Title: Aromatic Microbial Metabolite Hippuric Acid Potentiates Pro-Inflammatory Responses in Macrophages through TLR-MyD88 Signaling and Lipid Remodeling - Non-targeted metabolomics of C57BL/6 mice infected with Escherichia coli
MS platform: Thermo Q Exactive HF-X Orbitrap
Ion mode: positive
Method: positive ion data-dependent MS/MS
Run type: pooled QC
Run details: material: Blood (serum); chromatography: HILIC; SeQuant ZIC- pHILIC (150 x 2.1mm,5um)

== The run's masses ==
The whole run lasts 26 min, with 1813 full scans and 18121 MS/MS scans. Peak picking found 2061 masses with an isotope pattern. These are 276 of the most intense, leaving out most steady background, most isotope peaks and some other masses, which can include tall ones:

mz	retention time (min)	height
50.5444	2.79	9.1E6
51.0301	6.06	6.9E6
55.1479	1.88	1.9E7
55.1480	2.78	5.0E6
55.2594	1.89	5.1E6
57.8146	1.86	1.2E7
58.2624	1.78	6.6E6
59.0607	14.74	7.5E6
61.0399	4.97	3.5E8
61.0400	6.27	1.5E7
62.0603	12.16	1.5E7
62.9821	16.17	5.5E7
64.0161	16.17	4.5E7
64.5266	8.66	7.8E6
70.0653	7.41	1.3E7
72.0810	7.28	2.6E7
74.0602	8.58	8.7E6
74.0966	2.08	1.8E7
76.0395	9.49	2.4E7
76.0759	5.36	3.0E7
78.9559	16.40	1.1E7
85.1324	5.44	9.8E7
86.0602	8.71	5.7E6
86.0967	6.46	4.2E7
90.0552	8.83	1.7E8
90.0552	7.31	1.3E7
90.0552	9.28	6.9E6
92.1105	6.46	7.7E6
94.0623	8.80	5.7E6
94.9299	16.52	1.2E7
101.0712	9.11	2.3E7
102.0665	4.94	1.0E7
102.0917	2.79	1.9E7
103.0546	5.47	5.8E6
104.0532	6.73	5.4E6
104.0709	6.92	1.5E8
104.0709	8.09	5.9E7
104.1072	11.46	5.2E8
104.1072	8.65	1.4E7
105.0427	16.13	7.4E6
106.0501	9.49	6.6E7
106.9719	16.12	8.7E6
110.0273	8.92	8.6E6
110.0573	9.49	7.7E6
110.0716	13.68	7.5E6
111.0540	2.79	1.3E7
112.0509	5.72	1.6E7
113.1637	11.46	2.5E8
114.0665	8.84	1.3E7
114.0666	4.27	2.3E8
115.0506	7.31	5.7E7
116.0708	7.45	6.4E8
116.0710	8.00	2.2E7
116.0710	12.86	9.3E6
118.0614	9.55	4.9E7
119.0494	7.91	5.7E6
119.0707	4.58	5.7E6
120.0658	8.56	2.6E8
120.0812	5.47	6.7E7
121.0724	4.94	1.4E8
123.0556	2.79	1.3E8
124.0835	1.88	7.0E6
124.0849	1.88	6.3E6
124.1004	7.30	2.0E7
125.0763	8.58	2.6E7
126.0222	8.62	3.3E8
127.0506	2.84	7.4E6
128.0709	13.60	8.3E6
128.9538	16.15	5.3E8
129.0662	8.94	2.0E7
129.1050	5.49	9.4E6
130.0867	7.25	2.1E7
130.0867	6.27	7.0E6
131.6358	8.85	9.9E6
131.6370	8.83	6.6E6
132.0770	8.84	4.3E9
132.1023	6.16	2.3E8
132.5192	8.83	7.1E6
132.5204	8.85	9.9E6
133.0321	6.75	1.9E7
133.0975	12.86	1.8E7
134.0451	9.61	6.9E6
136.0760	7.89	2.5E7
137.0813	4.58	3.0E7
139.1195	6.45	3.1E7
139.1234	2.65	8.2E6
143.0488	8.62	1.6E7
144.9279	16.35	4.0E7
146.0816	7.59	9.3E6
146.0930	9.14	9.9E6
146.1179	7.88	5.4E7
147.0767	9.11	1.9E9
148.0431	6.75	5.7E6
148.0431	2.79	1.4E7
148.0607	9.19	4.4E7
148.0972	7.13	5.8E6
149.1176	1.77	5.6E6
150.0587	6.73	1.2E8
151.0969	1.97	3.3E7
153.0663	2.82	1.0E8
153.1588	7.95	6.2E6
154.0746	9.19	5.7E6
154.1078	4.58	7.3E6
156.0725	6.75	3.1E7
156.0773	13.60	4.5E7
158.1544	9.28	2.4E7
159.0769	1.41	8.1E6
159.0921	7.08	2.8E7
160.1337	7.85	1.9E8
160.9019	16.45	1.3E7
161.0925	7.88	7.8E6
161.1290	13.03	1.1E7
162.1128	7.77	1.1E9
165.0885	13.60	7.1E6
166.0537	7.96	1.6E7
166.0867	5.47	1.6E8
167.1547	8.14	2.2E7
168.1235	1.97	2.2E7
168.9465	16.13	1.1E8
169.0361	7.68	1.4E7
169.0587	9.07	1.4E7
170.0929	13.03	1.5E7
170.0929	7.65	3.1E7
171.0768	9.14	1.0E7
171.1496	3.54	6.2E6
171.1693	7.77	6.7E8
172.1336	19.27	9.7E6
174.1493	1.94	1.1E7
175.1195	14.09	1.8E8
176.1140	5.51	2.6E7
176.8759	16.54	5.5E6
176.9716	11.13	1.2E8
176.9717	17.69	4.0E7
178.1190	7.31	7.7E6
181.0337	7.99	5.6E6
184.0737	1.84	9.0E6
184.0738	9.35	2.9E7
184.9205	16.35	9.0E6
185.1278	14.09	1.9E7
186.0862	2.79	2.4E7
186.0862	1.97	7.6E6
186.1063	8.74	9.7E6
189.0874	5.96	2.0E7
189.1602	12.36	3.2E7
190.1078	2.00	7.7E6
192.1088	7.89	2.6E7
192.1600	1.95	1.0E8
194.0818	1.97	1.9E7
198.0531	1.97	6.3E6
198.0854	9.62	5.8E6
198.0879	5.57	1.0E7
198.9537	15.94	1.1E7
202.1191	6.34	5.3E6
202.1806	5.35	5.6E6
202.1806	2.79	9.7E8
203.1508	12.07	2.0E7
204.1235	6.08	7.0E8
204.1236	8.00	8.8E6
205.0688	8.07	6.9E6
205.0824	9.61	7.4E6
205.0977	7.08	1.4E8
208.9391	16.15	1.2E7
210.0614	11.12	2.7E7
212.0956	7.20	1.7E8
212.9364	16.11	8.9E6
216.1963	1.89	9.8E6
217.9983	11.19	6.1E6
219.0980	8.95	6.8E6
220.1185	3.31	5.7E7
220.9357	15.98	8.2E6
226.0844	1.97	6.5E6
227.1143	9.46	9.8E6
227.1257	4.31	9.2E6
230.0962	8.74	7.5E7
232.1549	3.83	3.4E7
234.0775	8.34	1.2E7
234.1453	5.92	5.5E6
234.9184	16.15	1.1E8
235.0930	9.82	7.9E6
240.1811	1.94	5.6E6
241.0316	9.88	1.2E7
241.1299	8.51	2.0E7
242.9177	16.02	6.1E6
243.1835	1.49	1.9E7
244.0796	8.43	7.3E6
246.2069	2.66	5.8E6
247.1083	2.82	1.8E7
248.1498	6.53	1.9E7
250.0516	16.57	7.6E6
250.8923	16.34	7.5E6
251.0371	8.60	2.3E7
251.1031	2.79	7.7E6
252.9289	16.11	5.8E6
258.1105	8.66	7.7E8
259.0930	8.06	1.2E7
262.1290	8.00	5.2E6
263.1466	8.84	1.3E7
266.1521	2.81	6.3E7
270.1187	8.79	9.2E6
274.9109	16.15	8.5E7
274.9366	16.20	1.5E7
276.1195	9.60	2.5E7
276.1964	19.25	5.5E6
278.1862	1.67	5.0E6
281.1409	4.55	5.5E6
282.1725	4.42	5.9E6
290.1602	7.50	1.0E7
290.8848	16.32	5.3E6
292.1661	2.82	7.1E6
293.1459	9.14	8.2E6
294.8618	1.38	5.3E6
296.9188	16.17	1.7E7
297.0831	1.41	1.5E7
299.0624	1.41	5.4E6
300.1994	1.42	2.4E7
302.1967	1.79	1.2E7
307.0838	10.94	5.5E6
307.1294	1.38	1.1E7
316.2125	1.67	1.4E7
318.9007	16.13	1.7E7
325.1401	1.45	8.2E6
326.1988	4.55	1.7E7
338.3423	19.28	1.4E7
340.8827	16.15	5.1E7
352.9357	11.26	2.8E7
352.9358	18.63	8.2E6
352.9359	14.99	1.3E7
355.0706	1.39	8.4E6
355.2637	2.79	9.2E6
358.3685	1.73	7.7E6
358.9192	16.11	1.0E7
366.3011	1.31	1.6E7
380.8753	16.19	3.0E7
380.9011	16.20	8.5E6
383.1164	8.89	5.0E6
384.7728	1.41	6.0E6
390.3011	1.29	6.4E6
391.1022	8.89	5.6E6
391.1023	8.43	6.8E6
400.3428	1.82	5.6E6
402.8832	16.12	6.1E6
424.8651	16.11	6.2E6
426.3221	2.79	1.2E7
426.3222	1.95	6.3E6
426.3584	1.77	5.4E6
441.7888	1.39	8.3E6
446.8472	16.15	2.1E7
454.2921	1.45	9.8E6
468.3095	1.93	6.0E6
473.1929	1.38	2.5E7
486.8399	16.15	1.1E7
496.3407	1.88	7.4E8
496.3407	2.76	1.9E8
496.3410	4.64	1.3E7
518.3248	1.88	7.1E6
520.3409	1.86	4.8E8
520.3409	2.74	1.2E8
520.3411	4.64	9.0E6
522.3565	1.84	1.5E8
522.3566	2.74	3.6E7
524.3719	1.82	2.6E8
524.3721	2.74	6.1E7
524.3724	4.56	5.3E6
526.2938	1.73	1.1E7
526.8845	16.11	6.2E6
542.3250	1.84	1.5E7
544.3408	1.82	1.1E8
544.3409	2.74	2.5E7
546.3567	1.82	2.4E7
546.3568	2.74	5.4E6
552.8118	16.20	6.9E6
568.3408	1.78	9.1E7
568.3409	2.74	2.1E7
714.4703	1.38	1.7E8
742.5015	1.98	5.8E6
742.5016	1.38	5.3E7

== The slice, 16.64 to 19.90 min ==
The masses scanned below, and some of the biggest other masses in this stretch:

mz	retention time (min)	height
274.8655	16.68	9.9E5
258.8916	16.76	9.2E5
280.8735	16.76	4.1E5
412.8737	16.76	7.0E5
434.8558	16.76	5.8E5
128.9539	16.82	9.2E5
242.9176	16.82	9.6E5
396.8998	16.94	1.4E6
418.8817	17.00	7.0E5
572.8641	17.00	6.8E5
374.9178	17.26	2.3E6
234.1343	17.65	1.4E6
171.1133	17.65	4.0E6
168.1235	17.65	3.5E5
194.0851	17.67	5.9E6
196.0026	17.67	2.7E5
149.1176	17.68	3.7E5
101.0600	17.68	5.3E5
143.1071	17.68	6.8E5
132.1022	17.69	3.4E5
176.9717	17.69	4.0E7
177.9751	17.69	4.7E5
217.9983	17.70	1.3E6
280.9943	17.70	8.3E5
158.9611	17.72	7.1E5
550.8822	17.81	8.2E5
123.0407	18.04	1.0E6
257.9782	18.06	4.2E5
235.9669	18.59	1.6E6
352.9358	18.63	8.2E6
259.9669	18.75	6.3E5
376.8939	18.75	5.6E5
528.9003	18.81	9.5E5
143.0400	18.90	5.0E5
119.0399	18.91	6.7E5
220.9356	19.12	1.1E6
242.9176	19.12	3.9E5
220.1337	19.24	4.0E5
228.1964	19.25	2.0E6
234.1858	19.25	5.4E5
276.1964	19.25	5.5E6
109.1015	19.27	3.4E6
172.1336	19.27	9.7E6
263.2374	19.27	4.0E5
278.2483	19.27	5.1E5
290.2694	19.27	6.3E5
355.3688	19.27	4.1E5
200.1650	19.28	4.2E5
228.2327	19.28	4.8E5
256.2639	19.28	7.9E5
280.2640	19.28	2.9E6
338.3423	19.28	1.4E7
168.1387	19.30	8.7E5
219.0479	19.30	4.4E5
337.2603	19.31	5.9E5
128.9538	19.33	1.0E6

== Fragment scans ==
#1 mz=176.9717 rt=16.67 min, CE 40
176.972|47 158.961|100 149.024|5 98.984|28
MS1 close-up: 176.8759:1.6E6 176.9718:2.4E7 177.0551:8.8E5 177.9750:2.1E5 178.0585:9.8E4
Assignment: Tentatively Medronic acid, O=P(O)(O)CP(=O)(O)O or a related isomer (CH6O6P2, [M+H]+). Estimated probability 0.52. Class: Organic phosphonic acids and derivatives.
Possible structures for CH6O6P2 [M+H]+ (probability): 0.48 Medronic acid, O=P(O)(O)CP(=O)(O)O | 0.52 other
Peak assignments: m/z 176.972 CH7O6P2+ precursor | m/z 158.961 CH5O5P2+ loss of H2O

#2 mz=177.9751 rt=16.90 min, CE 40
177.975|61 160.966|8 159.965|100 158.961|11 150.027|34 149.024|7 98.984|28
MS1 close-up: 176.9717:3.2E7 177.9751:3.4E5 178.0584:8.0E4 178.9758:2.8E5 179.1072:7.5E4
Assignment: The ion is CH7O6P2+. What was isolated is the M+1 isotope of that ion.

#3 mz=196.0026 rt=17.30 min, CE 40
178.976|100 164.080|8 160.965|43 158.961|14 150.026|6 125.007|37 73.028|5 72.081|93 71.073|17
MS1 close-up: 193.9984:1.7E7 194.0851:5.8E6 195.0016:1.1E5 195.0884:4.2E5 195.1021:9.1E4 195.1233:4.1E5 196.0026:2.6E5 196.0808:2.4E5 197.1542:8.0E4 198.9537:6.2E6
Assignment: Reads as inorganic or metal-containing ion. Estimated probability 0.80.

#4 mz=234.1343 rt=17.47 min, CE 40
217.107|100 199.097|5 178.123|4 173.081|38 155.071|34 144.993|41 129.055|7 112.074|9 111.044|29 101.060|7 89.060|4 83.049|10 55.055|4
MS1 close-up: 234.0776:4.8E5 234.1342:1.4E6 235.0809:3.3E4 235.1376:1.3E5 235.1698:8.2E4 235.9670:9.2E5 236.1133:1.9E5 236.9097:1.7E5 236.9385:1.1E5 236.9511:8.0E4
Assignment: The ion is C10H20NO5+. Estimated probability 1.00.
Peak assignments: m/z 217.107 C10H17O5+ loss of NH3 | m/z 199.097 C10H15O4+ loss of H2O + NH3 | m/z 173.081 C8H13O4+ loss of C2H7NO | m/z 155.071 C8H11O3+ | m/z 129.055 C6H9O3+ loss of C4H11NO2 | m/z 111.044 C6H7O2+ | m/z 101.060 C5H9O2+ loss of C5H11NO3 | m/z 83.049 C5H7O+ loss of C5H13NO4 | m/z 55.055 C4H7+ loss of C6H13NO5

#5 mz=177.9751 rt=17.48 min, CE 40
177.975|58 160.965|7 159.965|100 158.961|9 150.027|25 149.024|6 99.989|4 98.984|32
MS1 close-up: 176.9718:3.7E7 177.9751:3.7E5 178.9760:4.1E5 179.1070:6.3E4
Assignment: The ion is CH7O6P2+. What was isolated is the M+1 isotope of that ion.

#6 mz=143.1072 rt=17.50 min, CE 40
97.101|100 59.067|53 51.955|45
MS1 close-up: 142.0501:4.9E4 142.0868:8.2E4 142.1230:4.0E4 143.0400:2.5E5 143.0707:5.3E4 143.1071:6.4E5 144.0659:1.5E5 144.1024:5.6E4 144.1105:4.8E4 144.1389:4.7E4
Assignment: The ion is C8H15O2+. Estimated probability 1.00.
Possible structures for C8H14O2 [M+H]+ (probability): 0.11 Cycloheptanecarboxylic acid, O=C(O)C1CCCCCC1 | 0.89 other
Peak assignments: m/z 97.101 C7H13+ loss of CH2O2

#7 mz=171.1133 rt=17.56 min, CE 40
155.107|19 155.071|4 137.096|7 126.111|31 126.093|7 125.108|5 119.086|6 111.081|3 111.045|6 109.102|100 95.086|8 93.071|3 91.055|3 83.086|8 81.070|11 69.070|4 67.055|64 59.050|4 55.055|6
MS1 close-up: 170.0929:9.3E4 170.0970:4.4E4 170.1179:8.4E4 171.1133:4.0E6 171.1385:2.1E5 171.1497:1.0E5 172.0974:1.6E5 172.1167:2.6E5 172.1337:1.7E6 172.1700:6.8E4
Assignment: The ion is C8H15N2O2+.

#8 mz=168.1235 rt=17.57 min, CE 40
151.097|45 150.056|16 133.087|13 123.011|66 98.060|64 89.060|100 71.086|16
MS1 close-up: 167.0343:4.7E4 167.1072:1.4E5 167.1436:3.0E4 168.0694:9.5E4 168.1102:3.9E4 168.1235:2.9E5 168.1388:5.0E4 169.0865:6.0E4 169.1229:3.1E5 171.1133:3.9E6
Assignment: The ion is C6H18NO4+. Estimated probability 1.00. Class: Organooxygen compounds.
Peak assignments: m/z 151.097 C6H15O4+ loss of NH3 | m/z 133.087 C6H13O3+ loss of H2O + NH3 | m/z 89.060 C4H9O2+ | m/z 71.086 C5H11+

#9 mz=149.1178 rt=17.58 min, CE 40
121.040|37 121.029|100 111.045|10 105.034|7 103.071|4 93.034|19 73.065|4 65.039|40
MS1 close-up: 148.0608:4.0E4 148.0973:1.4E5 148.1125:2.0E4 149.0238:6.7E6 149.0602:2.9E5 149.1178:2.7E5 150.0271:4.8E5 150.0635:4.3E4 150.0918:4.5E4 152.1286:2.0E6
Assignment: Tentative composition C7H17O3+. The spectrum may be mixed.

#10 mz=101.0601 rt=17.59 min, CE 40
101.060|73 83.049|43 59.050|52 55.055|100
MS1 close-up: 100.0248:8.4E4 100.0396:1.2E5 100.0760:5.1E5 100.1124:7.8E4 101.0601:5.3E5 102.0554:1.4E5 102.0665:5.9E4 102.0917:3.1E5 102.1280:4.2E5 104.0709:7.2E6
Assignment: Likely formula C5H8O2 ([M+H]+, ion C5H9O2+). Estimated probability 0.96. Class: Lactones.
Possible structures for C5H8O2 [M+H]+ (probability): 0.24 5-valerolactone, O=C1CCCCO1 | 0.09 pent-2-enoic acid, CCC=CC(=O)O | 0.05 4-ethyloxetan-2-one, CCC1CC(=O)O1 | 0.62 other
Peak assignments: m/z 101.060 C5H9O2+ precursor | m/z 83.049 C5H7O+ loss of H2O | m/z 59.050 C3H7O+ loss of C2H2O | m/z 55.055 C4H7+ loss of CH2O2

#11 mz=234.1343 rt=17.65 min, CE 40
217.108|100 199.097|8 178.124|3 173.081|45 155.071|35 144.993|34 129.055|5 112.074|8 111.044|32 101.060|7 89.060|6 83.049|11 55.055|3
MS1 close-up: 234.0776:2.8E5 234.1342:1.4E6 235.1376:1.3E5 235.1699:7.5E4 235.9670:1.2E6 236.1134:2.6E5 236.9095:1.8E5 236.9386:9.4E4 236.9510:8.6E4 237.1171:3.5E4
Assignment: The ion is C10H20NO5+. Estimated probability 1.00.
Peak assignments: m/z 217.108 C10H17O5+ loss of NH3 | m/z 199.097 C10H15O4+ loss of H2O + NH3 | m/z 173.081 C8H13O4+ loss of C2H7NO | m/z 155.071 C8H11O3+ | m/z 129.055 C6H9O3+ loss of C4H11NO2 | m/z 111.044 C6H7O2+ | m/z 101.060 C5H9O2+ loss of C5H11NO3 | m/z 89.060 C4H9O2+ loss of C6H11NO3 | m/z 83.049 C5H7O+ loss of C5H13NO4

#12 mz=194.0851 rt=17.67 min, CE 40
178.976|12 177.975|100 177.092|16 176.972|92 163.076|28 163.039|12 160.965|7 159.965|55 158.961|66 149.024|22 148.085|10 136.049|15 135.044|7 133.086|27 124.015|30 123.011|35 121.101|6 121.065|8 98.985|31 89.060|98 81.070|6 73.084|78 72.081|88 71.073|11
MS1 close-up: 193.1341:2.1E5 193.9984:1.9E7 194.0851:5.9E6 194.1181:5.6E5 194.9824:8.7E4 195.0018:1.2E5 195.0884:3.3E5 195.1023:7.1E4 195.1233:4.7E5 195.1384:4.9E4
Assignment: The ion is C7H16NO3S+. Another ion of the same compound would help confirm this. Much of the strong signal is not assigned to this ion. The spectrum may be mixed.

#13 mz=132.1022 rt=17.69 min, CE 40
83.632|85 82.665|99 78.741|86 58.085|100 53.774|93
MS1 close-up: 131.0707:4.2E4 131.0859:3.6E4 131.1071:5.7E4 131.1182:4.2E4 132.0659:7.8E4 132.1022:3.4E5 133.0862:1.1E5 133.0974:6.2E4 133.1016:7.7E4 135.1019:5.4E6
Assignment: The ion is C6H14NO2+. Another ion of the same compound would help confirm this. Much of the strong signal is not assigned to this ion.

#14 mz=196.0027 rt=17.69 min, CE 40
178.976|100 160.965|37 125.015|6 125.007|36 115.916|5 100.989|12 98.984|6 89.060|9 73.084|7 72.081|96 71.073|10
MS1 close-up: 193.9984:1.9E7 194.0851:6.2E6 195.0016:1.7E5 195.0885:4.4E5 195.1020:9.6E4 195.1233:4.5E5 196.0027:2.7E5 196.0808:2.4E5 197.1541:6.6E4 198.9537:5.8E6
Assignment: Reads as inorganic or metal-containing ion. Estimated probability 0.80. The spectrum may be mixed.

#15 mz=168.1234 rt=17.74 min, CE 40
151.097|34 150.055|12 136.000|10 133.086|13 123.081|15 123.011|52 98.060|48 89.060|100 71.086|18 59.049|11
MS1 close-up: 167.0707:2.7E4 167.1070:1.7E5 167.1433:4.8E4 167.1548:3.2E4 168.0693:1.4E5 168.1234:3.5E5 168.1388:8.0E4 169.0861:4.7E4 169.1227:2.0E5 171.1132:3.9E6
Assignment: The ion is C6H18NO4+. Estimated probability 1.00. Class: Organooxygen compounds.
Peak assignments: m/z 151.097 C6H15O4+ loss of NH3 | m/z 133.086 C6H13O3+ loss of H2O + NH3 | m/z 89.060 C4H9O2+ | m/z 71.086 C5H11+ | m/z 59.049 C3H7O+

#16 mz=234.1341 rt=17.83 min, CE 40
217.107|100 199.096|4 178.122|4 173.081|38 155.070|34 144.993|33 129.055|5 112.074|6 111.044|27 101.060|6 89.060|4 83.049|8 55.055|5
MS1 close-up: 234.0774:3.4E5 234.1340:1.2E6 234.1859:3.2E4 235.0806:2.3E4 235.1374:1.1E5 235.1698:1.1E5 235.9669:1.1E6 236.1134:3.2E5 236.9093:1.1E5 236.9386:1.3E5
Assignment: The ion is C10H20NO5+. Estimated probability 1.00.
Peak assignments: m/z 217.107 C10H17O5+ loss of NH3 | m/z 173.081 C8H13O4+ loss of C2H7NO | m/z 155.070 C8H11O3+ | m/z 129.055 C6H9O3+ loss of C4H11NO2 | m/z 111.044 C6H7O2+ | m/z 101.060 C5H9O2+ loss of C5H11NO3 | m/z 83.049 C5H7O+ loss of C5H13NO4 | m/z 55.055 C4H7+ loss of C6H13NO5

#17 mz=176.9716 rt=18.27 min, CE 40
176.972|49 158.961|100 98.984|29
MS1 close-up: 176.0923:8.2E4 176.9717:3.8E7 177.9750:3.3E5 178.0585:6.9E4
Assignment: Tentatively Medronic acid, O=P(O)(O)CP(=O)(O)O or a related isomer (CH6O6P2, [M+H]+). Estimated probability 0.53. Class: Organic phosphonic acids and derivatives.
Possible structures for CH6O6P2 [M+H]+ (probability): 0.47 Medronic acid, O=P(O)(O)CP(=O)(O)O | 0.53 other
Peak assignments: m/z 176.972 CH7O6P2+ precursor | m/z 158.961 CH5O5P2+ loss of H2O

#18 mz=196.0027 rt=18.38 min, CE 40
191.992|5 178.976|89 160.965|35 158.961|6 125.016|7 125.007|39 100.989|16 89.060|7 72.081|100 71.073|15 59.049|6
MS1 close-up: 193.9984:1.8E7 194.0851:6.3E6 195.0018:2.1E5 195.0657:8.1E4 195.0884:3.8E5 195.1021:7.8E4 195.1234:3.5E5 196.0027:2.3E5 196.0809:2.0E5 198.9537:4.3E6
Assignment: Reads as inorganic or metal-containing ion. Estimated probability 0.80. The spectrum may be mixed.

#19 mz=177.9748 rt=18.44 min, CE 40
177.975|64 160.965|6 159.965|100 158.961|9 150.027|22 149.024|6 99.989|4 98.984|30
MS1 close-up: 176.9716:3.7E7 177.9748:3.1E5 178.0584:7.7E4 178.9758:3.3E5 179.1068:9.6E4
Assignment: The ion is CH7O6P2+. What was isolated is the M+1 isotope of that ion.

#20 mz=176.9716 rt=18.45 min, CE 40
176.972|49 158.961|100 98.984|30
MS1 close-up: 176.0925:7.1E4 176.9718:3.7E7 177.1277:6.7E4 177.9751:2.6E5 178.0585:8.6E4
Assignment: Tentatively Medronic acid, O=P(O)(O)CP(=O)(O)O or a related isomer (CH6O6P2, [M+H]+). Estimated probability 0.53. Class: Organic phosphonic acids and derivatives.
Possible structures for CH6O6P2 [M+H]+ (probability): 0.47 Medronic acid, O=P(O)(O)CP(=O)(O)O | 0.53 other
Peak assignments: m/z 176.972 CH7O6P2+ precursor | m/z 158.961 CH5O5P2+ loss of H2O

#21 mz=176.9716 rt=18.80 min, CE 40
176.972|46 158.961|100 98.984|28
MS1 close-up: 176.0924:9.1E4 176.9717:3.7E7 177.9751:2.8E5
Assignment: Tentatively Medronic acid, O=P(O)(O)CP(=O)(O)O or a related isomer (CH6O6P2, [M+H]+). Estimated probability 0.53. Class: Organic phosphonic acids and derivatives.
Possible structures for CH6O6P2 [M+H]+ (probability): 0.47 Medronic acid, O=P(O)(O)CP(=O)(O)O | 0.53 other
Peak assignments: m/z 176.972 CH7O6P2+ precursor | m/z 158.961 CH5O5P2+ loss of H2O

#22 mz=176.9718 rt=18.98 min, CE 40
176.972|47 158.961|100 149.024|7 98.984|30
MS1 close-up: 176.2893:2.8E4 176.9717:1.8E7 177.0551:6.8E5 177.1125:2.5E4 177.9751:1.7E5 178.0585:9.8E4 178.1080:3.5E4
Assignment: Tentatively Medronic acid, O=P(O)(O)CP(=O)(O)O or a related isomer (CH6O6P2, [M+H]+). Estimated probability 0.52. Class: Organic phosphonic acids and derivatives.
Possible structures for CH6O6P2 [M+H]+ (probability): 0.48 Medronic acid, O=P(O)(O)CP(=O)(O)O | 0.52 other
Peak assignments: m/z 176.972 CH7O6P2+ precursor | m/z 158.961 CH5O5P2+ loss of H2O

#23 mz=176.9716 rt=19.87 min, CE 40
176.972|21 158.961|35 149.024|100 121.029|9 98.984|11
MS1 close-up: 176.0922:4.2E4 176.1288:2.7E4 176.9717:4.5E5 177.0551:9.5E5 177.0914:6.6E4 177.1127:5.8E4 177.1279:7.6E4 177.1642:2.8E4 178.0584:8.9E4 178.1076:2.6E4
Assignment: Tentative composition CH7O6P2+. Another ion of the same compound would help confirm this. Much of the strong signal is not assigned to this ion. The spectrum may be mixed.

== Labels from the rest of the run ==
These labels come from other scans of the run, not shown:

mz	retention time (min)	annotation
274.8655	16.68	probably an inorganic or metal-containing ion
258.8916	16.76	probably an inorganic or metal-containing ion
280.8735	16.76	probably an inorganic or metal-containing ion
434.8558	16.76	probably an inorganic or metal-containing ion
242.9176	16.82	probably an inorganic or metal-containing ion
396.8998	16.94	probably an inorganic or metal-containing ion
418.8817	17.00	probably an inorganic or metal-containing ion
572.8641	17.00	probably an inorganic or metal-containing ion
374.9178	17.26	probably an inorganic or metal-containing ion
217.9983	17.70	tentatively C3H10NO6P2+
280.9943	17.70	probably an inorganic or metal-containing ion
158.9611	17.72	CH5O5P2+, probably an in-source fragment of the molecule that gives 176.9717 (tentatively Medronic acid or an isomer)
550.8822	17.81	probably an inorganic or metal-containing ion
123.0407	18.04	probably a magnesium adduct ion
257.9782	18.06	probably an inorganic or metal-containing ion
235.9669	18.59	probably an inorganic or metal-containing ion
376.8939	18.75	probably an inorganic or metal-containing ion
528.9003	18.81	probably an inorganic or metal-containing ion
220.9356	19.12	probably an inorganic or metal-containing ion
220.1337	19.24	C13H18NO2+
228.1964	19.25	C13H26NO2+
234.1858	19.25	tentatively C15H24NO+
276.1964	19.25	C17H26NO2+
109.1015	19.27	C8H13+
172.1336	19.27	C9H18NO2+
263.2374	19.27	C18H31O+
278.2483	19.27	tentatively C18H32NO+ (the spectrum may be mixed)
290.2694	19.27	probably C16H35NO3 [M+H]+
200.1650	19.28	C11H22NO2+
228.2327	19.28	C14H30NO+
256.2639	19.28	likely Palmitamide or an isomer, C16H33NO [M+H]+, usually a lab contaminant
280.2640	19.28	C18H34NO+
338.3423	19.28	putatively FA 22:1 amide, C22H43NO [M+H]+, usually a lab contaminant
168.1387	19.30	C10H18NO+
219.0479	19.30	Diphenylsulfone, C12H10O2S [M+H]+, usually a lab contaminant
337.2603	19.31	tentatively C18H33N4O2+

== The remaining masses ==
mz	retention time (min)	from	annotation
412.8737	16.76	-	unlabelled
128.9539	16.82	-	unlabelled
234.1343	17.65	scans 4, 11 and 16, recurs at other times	C10H20NO5+ (perhaps background, or a peak's tail)
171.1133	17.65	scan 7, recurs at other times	probably C8H15N2O2+ (perhaps background, or a peak's tail)
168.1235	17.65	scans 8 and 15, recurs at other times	C6H18NO4+ (perhaps background, or a peak's tail)
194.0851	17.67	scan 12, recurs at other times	probably C7H16NO3S+ (the spectrum may be mixed) (perhaps background, or a peak's tail)
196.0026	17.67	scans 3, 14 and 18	probably an inorganic or metal-containing ion
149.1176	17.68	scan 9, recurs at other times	tentatively C7H17O3+ (the spectrum may be mixed) (perhaps background, or a peak's tail)
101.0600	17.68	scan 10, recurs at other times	probably C5H8O2 [M+H]+ (perhaps background, or a peak's tail)
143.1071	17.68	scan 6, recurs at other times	C8H15O2+ (perhaps background, or a peak's tail)
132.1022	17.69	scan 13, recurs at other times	probably C6H14NO2+ (the spectrum may be mixed) (perhaps background, or a peak's tail)
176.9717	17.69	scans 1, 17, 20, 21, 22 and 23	tentatively Medronic acid or an isomer, CH6O6P2 [M+H]+
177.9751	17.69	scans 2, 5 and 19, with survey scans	probably an isotope peak of 176.9717
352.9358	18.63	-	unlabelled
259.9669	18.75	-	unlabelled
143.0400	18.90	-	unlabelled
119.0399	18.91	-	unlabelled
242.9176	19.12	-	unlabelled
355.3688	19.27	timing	probably [M+NH4]+ of the molecule that gives 338.3423 (putatively FA 22:1 amide), usually a lab contaminant
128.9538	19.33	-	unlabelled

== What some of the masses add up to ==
- At 17.69 min, 2 masses probably come from one molecule, tentatively Medronic acid or an isomer (CH6O6P2): 176.9717 [M+H]+ and 158.9611 fragment.
- At 19.28 min, 2 masses probably come from one molecule, putatively FA 22:1 amide (C22H43NO), usually a lab contaminant: 338.3423 [M+H]+ and 355.3688 [M+NH4]+.